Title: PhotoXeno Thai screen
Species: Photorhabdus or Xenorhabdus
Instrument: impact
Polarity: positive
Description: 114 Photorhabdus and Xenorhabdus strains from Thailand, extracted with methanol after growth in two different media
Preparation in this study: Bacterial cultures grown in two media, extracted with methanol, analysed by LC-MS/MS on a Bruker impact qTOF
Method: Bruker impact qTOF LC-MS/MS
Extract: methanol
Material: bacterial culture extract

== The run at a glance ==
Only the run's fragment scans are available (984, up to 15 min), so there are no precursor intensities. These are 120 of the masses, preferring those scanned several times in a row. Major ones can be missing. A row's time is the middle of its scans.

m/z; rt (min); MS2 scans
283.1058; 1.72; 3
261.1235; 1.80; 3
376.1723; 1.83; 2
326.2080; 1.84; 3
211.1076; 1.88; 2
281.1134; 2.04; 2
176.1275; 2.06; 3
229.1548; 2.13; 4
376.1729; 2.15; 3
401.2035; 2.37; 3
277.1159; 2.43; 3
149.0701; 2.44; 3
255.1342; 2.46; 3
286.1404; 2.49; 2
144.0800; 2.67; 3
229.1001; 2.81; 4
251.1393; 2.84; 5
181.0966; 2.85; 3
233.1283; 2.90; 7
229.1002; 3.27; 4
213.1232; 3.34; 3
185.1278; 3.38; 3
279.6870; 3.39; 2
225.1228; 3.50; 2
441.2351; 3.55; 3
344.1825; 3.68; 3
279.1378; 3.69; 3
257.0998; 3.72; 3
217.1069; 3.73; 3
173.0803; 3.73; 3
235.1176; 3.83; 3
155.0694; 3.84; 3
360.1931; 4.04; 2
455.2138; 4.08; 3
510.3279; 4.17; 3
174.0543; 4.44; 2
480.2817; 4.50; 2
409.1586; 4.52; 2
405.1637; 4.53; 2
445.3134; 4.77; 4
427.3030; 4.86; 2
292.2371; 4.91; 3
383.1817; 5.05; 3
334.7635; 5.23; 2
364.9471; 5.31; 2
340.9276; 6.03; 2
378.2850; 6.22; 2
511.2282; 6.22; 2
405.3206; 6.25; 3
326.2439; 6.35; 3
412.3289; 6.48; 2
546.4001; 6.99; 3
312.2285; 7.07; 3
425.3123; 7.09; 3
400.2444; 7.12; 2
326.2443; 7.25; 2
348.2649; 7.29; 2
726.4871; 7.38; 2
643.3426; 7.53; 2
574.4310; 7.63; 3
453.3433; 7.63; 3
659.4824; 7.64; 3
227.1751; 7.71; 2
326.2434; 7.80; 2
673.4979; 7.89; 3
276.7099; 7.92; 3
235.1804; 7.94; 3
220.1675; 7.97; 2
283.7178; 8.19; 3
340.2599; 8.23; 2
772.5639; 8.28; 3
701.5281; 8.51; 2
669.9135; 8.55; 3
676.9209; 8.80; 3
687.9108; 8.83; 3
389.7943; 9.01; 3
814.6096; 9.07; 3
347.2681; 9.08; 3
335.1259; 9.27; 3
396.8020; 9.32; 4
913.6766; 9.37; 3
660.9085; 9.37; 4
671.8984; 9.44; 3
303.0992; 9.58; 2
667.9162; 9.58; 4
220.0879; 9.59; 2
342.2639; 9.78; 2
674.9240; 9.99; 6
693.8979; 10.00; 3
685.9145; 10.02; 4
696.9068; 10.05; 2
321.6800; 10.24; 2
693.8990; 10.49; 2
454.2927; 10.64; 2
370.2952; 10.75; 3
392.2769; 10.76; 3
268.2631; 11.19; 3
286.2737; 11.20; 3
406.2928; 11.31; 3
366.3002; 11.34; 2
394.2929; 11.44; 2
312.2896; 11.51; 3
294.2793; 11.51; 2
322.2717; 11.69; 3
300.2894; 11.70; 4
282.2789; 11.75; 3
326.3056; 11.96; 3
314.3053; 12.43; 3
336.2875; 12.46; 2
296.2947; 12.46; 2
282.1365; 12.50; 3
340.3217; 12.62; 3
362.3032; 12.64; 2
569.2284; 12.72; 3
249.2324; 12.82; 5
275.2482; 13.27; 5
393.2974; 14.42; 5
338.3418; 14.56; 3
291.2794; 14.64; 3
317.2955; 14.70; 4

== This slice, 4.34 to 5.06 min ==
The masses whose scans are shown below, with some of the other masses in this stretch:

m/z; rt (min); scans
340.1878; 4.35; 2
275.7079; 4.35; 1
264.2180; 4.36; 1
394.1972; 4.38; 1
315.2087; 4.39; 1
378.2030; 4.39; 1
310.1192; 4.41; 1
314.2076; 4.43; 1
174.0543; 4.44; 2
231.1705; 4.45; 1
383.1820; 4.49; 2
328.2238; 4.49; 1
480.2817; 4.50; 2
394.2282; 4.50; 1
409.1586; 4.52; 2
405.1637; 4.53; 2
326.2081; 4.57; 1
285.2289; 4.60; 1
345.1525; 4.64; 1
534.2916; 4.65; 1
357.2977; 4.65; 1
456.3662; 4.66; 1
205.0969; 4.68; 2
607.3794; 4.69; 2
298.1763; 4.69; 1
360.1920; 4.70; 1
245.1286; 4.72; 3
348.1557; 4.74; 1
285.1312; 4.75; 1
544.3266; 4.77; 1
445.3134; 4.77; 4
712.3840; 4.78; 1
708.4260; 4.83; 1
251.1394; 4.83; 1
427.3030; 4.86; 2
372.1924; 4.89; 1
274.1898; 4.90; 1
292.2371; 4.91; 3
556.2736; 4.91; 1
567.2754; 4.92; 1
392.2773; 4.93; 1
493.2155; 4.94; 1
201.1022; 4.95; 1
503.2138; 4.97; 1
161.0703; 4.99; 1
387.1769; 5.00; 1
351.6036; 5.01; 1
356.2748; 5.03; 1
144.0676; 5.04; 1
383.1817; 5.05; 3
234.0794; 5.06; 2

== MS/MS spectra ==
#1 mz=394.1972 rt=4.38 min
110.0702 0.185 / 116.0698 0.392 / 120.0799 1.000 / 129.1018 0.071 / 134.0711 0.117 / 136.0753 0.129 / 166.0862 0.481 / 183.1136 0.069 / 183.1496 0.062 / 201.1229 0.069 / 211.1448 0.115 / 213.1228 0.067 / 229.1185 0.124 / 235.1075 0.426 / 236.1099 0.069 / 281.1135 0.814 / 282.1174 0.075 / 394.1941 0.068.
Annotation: Ion C19H28N3O6+, likely [M+H]+ of C19H27N3O6; structure open.
Peak formulas, by exact mass:
394.1941: C19H28N3O6+ (precursor)
235.1075: C12H15N2O3+ (loss of C7H13NO3)
213.1228: C10H17N2O3+ (loss of C9H11NO3)
201.1229: C9H17N2O3+ (loss of C10H11NO3)
183.1496: C10H19N2O+
166.0862: C9H12NO2+
136.0753: C8H10NO+
134.0711: C7H8N3+
120.0799: C8H10N+
116.0698: C5H10NO2+
110.0702: C5H8N3+

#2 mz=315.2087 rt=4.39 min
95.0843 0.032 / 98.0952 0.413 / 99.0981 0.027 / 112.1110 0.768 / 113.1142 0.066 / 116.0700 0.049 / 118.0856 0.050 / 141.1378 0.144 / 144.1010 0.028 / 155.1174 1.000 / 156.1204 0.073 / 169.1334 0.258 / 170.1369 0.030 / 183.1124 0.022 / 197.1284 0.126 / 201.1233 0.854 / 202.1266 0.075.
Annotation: The ion is C15H28N3O4+. Class: Carboxylic acids and derivatives. The selected precursor is its M+1 isotope peak.

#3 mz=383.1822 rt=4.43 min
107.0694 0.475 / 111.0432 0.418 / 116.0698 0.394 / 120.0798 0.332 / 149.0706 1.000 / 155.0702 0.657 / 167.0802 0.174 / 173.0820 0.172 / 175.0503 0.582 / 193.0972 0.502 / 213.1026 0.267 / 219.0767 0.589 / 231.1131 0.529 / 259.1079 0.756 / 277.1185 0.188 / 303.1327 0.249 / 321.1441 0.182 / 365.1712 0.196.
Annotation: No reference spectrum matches. Formula: undetermined. Neutral losses: H2O to 365.1712. By mass alone: 116.0698 C5H10NO2+, 107.0694 C4H11O3+.

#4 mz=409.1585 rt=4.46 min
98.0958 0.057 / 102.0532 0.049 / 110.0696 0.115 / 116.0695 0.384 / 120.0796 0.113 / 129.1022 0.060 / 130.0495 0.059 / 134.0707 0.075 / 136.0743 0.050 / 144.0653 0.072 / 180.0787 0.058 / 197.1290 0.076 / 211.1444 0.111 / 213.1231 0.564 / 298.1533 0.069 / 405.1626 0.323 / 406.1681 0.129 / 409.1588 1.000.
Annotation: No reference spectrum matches. Formula: undetermined. By mass alone: 116.0695 C5H10NO2+, 102.0532 C4H8NO2+, 98.0958 C6H12N+.

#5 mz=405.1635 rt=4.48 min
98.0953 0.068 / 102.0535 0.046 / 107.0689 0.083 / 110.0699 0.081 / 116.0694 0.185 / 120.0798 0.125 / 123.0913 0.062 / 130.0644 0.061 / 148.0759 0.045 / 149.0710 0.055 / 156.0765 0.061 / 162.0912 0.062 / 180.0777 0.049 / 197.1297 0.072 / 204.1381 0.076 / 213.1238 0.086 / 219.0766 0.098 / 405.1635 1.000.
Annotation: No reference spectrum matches. Tentative formulas, best first: C20H25N2O7+, score 0.32. By mass alone: 116.0694 C5H10NO2+, 107.0689 C4H11O3+, 102.0535 C4H8NO2+, 98.0953 C6H12N+.

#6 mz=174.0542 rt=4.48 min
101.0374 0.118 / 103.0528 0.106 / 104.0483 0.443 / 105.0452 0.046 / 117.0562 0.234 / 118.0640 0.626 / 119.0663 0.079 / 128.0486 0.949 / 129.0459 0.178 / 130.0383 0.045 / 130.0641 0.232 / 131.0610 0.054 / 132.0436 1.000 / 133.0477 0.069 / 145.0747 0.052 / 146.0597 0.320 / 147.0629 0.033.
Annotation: The ion is C10H8NO2+. Class: Indoles and derivatives.
Peak formulas, by exact mass:
146.0597: C9H8NO+ (loss of CO)
132.0436: C8H6NO+ (loss of C2H2O)
130.0641: C9H8N+ (loss of CO2)
128.0486: C9H6N+ (loss of CH2O2)
118.0640: C8H8N+ (loss of C2O2)
104.0483: C7H6N+ (loss of C3H2O2)
103.0528: C8H7+ (loss of C2HNO2)
101.0374: C8H5+ (loss of C2H3NO2)

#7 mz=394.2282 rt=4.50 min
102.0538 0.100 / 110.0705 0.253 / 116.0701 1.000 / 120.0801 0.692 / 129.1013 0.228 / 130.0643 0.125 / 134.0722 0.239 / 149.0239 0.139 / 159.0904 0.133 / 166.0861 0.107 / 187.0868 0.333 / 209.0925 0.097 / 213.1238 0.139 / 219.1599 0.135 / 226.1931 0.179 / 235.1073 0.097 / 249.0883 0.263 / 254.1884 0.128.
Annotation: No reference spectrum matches. Formula: undetermined. By mass alone: 116.0701 C5H10NO2+, 102.0538 C4H8NO2+.

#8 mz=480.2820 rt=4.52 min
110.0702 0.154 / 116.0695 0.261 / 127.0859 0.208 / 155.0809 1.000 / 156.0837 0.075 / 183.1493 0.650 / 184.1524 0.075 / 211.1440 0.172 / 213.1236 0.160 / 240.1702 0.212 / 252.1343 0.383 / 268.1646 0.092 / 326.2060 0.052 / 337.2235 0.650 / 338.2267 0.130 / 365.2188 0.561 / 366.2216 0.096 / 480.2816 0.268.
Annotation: Tentatively CCC(C)C(NC(=O)C1CCCN1C(=O)CNC(=O)C1CCCN1)C(=O)N1CCCC1C(=O)O or a related isomer (C23H37N5O6, [M+H]+). Class: Polypeptides.
Peak formulas, by exact mass:
480.2816: C23H38N5O6+ (precursor)
268.1646: C13H22N3O3+
240.1702: C12H22N3O2+
213.1236: C10H17N2O3+
211.1440: C11H19N2O2+
183.1493: C10H19N2O+
155.0809: C7H11N2O2+
127.0859: C6H11N2O+
116.0695: C5H10NO2+
110.0702: C5H8N3+

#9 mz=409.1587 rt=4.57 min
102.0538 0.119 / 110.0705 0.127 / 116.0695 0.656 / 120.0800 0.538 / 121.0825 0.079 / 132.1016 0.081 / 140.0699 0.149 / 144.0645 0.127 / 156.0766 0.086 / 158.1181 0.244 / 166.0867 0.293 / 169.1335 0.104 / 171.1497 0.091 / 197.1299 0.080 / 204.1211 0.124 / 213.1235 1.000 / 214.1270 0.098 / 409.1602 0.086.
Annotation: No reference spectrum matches. Formula: undetermined. By mass alone: 116.0695 C5H10NO2+, 102.0538 C4H8NO2+.

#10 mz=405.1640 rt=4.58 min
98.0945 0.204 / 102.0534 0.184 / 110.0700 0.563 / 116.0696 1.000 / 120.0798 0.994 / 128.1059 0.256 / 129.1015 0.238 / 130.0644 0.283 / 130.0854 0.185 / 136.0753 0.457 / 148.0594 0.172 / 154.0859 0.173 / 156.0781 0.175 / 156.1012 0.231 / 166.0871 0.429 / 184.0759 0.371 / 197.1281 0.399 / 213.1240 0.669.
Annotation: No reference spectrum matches. Tentative formulas, best first: C20H25N2O7+, score 0.25. By mass alone: 116.0696 C5H10NO2+, 102.0534 C4H8NO2+, 98.0945 C6H12N+.

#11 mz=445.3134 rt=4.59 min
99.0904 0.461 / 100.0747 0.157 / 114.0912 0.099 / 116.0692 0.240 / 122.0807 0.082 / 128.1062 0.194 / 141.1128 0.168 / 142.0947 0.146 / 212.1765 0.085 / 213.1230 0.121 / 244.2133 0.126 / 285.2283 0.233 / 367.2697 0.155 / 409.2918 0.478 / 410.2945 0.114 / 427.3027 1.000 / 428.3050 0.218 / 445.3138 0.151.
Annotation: Tentative composition C20H41N6O5+. This ion alone may not settle the call.
Peak formulas, by exact mass:
445.3138: C20H41N6O5+ (precursor)
427.3027: C20H39N6O4+ (loss of H2O)
409.2918: C20H37N6O3+ (loss of 2 H2O)
367.2697: C19H35N4O3+ (loss of CH6N2O2)
244.2133: C11H26N5O+
213.1230: C10H17N2O3+
141.1128: C6H13N4+
128.1062: C7H14NO+
122.0807: C4H12NO3+
116.0692: C5H10NO2+
114.0912: C6H12NO+
100.0747: C5H10NO+
99.0904: C5H11N2+

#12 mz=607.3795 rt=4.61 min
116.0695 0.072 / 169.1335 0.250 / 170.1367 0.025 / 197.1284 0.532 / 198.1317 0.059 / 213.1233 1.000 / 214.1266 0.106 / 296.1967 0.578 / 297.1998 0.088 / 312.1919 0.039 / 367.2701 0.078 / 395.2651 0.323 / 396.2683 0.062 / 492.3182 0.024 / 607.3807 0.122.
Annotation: Tentatively CC(C)C(NC(=O)C1CCCN1)C(=O)NC(C(=O)NC(C(=O)N1CCCC1C(=O)N1CCCC1C(=O)O)C(C)C)C(C)C or a related isomer (C30H50N6O7, [M+H]+).
Peak formulas, by exact mass:
607.3807: C30H51N6O7+ (precursor)
213.1233: C10H17N2O3+
197.1284: C10H17N2O2+
169.1335: C9H17N2O+
116.0695: C5H10NO2+

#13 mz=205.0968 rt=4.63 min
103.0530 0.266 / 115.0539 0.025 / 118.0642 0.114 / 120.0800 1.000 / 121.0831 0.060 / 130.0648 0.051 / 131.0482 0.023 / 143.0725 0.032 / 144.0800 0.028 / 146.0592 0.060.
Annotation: Ion C11H13N2O2+, likely [M+H]+ of C11H12N2O2; structure open. Class: Carboxylic acids and derivatives.
Peak formulas, by exact mass:
146.0592: C9H8NO+ (loss of C2H5NO)
130.0648: C9H8N+ (loss of C2H5NO2)
120.0800: C8H10N+ (loss of C3H3NO2)
118.0642: C8H8N+ (loss of C3H5NO2)
103.0530: C8H7+ (loss of C3H6N2O2)
Candidates for C11H12N2O2 [M+H]+, with the chance of each:
O=C1CNC(=O)C(Cc2ccccc2)N1 0.32
3-[(1S)-1-amino-2-phenylethyl]-4H-1,2-oxazol-5-one, NC(Cc1ccccc1)C1=NOC(=O)C1 0.04
other 0.64

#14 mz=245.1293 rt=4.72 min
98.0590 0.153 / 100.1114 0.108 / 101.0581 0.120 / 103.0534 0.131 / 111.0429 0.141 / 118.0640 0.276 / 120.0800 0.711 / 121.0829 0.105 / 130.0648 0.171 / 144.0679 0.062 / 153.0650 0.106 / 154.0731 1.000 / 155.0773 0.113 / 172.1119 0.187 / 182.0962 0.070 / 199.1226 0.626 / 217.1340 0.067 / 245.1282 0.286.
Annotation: Ion C14H17N2O2+, likely [M+H]+ of C14H16N2O2; structure open.
Peak formulas, by exact mass:
245.1282: C14H17N2O2+ (precursor)
217.1340: C13H17N2O+ (loss of CO)
199.1226: C13H15N2+ (loss of CH2O2)
182.0962: C13H12N+ (loss of CH5NO2)
172.1119: C12H14N+ (loss of C2H3NO2)
153.0650: C7H9N2O2+ (loss of C7H8)
130.0648: C9H8N+ (loss of C5H9NO2)
120.0800: C8H10N+ (loss of C6H7NO2)
118.0640: C8H8N+ (loss of C6H9NO2)
111.0429: C6H7O2+ (loss of C8H10N2)
103.0534: C8H7+ (loss of C6H10N2O2)
101.0581: C5H9O2+ (loss of C9H8N2)
98.0590: C5H8NO+ (loss of C9H9NO)
Candidates for C14H16N2O2 [M+H]+, with the chance of each:
cyclo(L-Phe-D-Pro), O=C1NC(Cc2ccccc2)C(=O)N2CCCC12 0.25
other 0.75

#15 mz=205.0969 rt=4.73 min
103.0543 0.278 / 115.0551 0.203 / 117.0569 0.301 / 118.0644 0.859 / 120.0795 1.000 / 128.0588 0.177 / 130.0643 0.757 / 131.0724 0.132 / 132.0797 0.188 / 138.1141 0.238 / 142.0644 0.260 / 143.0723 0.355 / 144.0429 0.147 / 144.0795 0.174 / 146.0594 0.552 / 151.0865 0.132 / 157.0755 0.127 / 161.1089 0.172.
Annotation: Ion C11H13N2O2+, likely [M+H]+ of C11H12N2O2; structure open.
Peak formulas, by exact mass:
157.0755: C10H9N2+ (loss of CH4O2)
151.0865: C8H11N2O+ (loss of C3H2O)
146.0594: C9H8NO+ (loss of C2H5NO)
144.0795: C10H10N+ (loss of CH3NO2)
144.0429: C9H6NO+ (loss of C2H7NO)
142.0644: C10H8N+ (loss of CH5NO2)
132.0797: C9H10N+ (loss of C2H3NO2)
130.0643: C9H8N+ (loss of C2H5NO2)
120.0795: C8H10N+ (loss of C3H3NO2)
118.0644: C8H8N+ (loss of C3H5NO2)
115.0551: C9H7+ (loss of C2H6N2O2)
103.0543: C8H7+ (loss of C3H6N2O2)
Candidates for C11H12N2O2 [M+H]+, with the chance of each:
Tryptophan, NC(Cc1c[nH]c2ccccc12)C(=O)O 0.44
other 0.56

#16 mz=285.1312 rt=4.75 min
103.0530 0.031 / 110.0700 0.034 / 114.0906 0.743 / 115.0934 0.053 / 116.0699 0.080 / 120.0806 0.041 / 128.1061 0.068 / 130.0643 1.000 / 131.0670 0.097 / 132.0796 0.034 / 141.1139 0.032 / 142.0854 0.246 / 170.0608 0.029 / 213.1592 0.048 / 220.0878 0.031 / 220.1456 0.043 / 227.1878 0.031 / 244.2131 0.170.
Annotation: Tentative composition C12H22NaO6+. This ion alone may not settle the call. Much of the strong signal is not assigned to this ion.

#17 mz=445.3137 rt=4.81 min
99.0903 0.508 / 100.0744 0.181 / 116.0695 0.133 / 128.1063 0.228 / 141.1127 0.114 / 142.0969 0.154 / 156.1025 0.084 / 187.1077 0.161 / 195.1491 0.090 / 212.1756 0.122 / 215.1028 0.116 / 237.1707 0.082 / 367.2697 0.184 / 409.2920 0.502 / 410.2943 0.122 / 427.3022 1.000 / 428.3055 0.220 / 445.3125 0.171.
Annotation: Tentative composition C20H41N6O5+. This ion alone may not settle the call.
Peak formulas, by exact mass:
445.3125: C20H41N6O5+ (precursor)
427.3022: C20H39N6O4+ (loss of H2O)
409.2920: C20H37N6O3+ (loss of 2 H2O)
367.2697: C19H35N4O3+ (loss of CH6N2O2)
212.1756: C11H22N3O+
195.1491: C11H19N2O+
187.1077: C8H15N2O3+
156.1025: C8H14NO2+
142.0969: C6H12N3O+
141.1127: C6H13N4+
128.1063: C7H14NO+
116.0695: C5H10NO2+
100.0744: C5H10NO+
99.0903: C5H11N2+

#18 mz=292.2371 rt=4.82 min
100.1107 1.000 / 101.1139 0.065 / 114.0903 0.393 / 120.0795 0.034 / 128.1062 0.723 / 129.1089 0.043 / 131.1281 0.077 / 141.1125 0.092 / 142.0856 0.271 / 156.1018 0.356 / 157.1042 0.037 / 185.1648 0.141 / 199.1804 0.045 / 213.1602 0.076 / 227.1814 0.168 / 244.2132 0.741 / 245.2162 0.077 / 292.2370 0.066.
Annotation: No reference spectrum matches. Formula: undetermined. By mass alone: 100.1107 C6H14N+.

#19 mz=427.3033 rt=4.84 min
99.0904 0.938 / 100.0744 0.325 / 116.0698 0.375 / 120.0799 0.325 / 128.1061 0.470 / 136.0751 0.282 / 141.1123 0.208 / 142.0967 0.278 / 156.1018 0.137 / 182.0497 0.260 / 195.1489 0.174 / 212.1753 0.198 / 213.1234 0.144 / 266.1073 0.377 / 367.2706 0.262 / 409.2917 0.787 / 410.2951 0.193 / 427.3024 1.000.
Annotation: Tentatively leupeptin, CC(=O)NC(CC(C)C)C(=O)NC(CC(C)C)C(=O)NC(C=O)CCCNC(=N)N or a related isomer (C20H38N6O4, [M+H]+). Class: Carboxylic acids and derivatives.
Peak formulas, by exact mass:
427.3024: C20H39N6O4+ (precursor)
409.2917: C20H37N6O3+ (loss of H2O)
367.2706: C19H35N4O3+ (loss of CH4N2O)
213.1234: C10H17N2O3+
212.1753: C11H22N3O+
195.1489: C11H19N2O+
156.1018: C8H14NO2+
142.0967: C6H12N3O+
141.1123: C6H13N4+
136.0751: C8H10NO+
128.1061: C7H14NO+
120.0799: C8H10N+
116.0698: C5H10NO2+
100.0744: C5H10NO+
99.0904: C5H11N2+
Candidates for C20H38N6O4 [M+H]+, with the chance of each:
leupeptin, CC(=O)NC(CC(C)C)C(=O)NC(CC(C)C)C(=O)NC(C=O)CCCNC(=N)N 0.15
CCC(C)C(NC(=O)C(CC(C)C)NC(C)=O)C(=O)NC1CCCN(C(=N)N)C1O 0.04
other 0.81

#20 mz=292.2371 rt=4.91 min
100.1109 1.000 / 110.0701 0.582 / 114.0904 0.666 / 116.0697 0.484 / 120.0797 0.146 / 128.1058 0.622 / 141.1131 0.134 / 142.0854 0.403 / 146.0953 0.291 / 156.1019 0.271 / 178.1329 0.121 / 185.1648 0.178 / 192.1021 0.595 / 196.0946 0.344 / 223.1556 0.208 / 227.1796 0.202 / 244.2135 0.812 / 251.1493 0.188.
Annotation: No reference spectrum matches. Formula: undetermined. By mass alone: 100.1109 C6H14N+.

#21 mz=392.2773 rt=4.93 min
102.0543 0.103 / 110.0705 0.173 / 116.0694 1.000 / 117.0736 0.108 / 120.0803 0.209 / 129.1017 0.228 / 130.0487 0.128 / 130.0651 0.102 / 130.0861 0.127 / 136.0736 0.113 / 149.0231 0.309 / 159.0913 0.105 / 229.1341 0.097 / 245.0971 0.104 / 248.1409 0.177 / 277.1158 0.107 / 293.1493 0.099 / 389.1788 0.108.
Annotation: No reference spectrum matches. Formula: undetermined. By mass alone: 116.0694 C5H10NO2+, 102.0543 C4H8NO2+.

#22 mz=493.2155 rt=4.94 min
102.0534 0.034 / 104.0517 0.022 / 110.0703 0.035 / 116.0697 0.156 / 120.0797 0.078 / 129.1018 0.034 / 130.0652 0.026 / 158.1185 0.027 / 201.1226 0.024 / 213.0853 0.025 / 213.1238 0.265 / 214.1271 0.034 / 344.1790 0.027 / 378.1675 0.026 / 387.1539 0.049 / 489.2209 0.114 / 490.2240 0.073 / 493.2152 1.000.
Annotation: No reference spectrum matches. Formula: undetermined. By mass alone: 158.1185 C8H16NO2+, 116.0697 C5H10NO2+, 102.0534 C4H8NO2+.

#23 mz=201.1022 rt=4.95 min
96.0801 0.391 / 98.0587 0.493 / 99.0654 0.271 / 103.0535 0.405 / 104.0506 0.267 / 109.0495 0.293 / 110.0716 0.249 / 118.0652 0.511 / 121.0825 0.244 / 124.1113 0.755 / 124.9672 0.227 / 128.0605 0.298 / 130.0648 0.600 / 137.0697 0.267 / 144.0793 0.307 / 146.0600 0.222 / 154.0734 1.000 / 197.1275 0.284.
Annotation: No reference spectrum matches. Formula: undetermined. By mass alone: 130.0648 C9H8N+. Commonly read as 130.0648 (indole methylene), though other structures fit.

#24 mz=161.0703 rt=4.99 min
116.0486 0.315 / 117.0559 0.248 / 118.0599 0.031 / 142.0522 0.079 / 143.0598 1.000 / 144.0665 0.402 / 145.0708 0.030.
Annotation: Ion C9H9N2O+, likely [M+H]+ of C9H8N2O; structure open.
Peak formulas, by exact mass:
143.0598: C9H7N2+ (loss of H2O)
116.0486: C8H6N+ (loss of CH3NO)

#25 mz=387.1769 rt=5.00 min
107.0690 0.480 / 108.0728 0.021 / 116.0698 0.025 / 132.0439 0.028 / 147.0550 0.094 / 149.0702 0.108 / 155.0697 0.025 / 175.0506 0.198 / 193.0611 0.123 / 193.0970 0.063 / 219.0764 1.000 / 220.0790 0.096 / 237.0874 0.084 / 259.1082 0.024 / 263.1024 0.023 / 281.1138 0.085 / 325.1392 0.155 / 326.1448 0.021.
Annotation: Tentative composition C17H27N2O8+.
Peak formulas, by exact mass:
325.1392: C15H21N2O6+ (loss of C2H6O2)
281.1138: C13H17N2O5+ (loss of C4H10O3)
193.0970: C10H13N2O2+ (loss of C7H14O6)
193.0611: C9H9N2O3+ (loss of C8H18O5)
175.0506: C9H7N2O2+
149.0702: C8H9N2O+
147.0550: C8H7N2O+
107.0690: C4H11O3+

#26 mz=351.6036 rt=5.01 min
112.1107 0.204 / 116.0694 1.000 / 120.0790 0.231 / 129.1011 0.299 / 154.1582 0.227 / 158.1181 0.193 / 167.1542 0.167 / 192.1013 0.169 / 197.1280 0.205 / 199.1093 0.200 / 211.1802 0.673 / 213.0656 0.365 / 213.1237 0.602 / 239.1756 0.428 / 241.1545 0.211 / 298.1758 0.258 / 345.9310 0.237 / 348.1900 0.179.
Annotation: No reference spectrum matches. Formula: undetermined. By mass alone: 116.0694 C5H10NO2+, 112.1107 C7H14N+.

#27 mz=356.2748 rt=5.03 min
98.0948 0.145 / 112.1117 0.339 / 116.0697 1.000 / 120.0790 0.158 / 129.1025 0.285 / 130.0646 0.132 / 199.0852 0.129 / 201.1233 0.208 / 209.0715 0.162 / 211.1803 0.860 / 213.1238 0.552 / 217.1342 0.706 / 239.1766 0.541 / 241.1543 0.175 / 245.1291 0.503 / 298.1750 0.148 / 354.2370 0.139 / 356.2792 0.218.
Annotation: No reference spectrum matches. Formula: undetermined. By mass alone: 116.0697 C5H10NO2+, 112.1117 C7H14N+, 98.0948 C6H12N+.

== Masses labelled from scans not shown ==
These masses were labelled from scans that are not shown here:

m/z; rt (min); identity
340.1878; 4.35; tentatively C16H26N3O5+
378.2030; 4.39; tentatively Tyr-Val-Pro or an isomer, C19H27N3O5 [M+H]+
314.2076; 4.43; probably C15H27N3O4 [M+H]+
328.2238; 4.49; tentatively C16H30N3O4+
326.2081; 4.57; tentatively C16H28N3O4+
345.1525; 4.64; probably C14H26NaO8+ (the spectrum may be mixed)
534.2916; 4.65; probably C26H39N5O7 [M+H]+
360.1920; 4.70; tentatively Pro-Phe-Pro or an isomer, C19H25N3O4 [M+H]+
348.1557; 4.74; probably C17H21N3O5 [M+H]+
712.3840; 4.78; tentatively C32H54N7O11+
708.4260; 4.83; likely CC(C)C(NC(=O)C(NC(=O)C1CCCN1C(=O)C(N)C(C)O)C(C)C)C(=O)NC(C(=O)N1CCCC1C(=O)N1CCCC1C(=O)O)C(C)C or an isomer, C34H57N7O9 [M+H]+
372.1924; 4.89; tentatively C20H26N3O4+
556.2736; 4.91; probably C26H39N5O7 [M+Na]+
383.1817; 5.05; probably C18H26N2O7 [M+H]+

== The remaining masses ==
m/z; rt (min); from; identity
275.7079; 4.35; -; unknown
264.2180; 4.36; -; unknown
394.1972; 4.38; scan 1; probably C19H27N3O6 [M+H]+
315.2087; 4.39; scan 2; perhaps an isotope peak of C15H28N3O4+
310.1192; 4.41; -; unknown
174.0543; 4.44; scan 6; C10H8NO2+
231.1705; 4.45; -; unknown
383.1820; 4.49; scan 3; unknown
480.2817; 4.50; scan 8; tentatively CCC(C)C(NC(=O)C1CCCN1C(=O)CNC(=O)C1CCCN1)C(=O)N1CCCC1C(=O)O or an isomer, C23H37N5O6 [M+H]+
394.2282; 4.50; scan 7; unknown
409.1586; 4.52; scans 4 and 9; unknown
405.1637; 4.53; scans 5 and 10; unknown
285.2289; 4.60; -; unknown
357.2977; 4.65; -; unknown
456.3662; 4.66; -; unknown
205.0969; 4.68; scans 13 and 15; probably C11H12N2O2 [M+H]+
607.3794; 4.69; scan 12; tentatively CC(C)C(NC(=O)C1CCCN1)C(=O)NC(C(=O)NC(C(=O)N1CCCC1C(=O)N1CCCC1C(=O)O)C(C)C)C(C)C or an isomer, C30H50N6O7 [M+H]+
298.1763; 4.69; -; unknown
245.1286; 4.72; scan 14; probably C14H16N2O2 [M+H]+
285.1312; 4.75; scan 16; tentatively C12H22NaO6+ (the spectrum may be mixed)
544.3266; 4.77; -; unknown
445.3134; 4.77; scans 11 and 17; tentatively C20H41N6O5+
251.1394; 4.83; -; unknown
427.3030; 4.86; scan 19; tentatively leupeptin or an isomer, C20H38N6O4 [M+H]+
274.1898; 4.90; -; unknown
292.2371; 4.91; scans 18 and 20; unknown
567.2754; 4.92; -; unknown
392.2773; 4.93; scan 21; unknown
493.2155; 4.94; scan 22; unknown
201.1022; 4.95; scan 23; unknown
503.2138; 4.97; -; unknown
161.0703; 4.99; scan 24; probably C9H8N2O [M+H]+
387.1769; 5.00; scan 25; tentatively C17H27N2O8+
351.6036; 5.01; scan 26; unknown
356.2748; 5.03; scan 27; unknown
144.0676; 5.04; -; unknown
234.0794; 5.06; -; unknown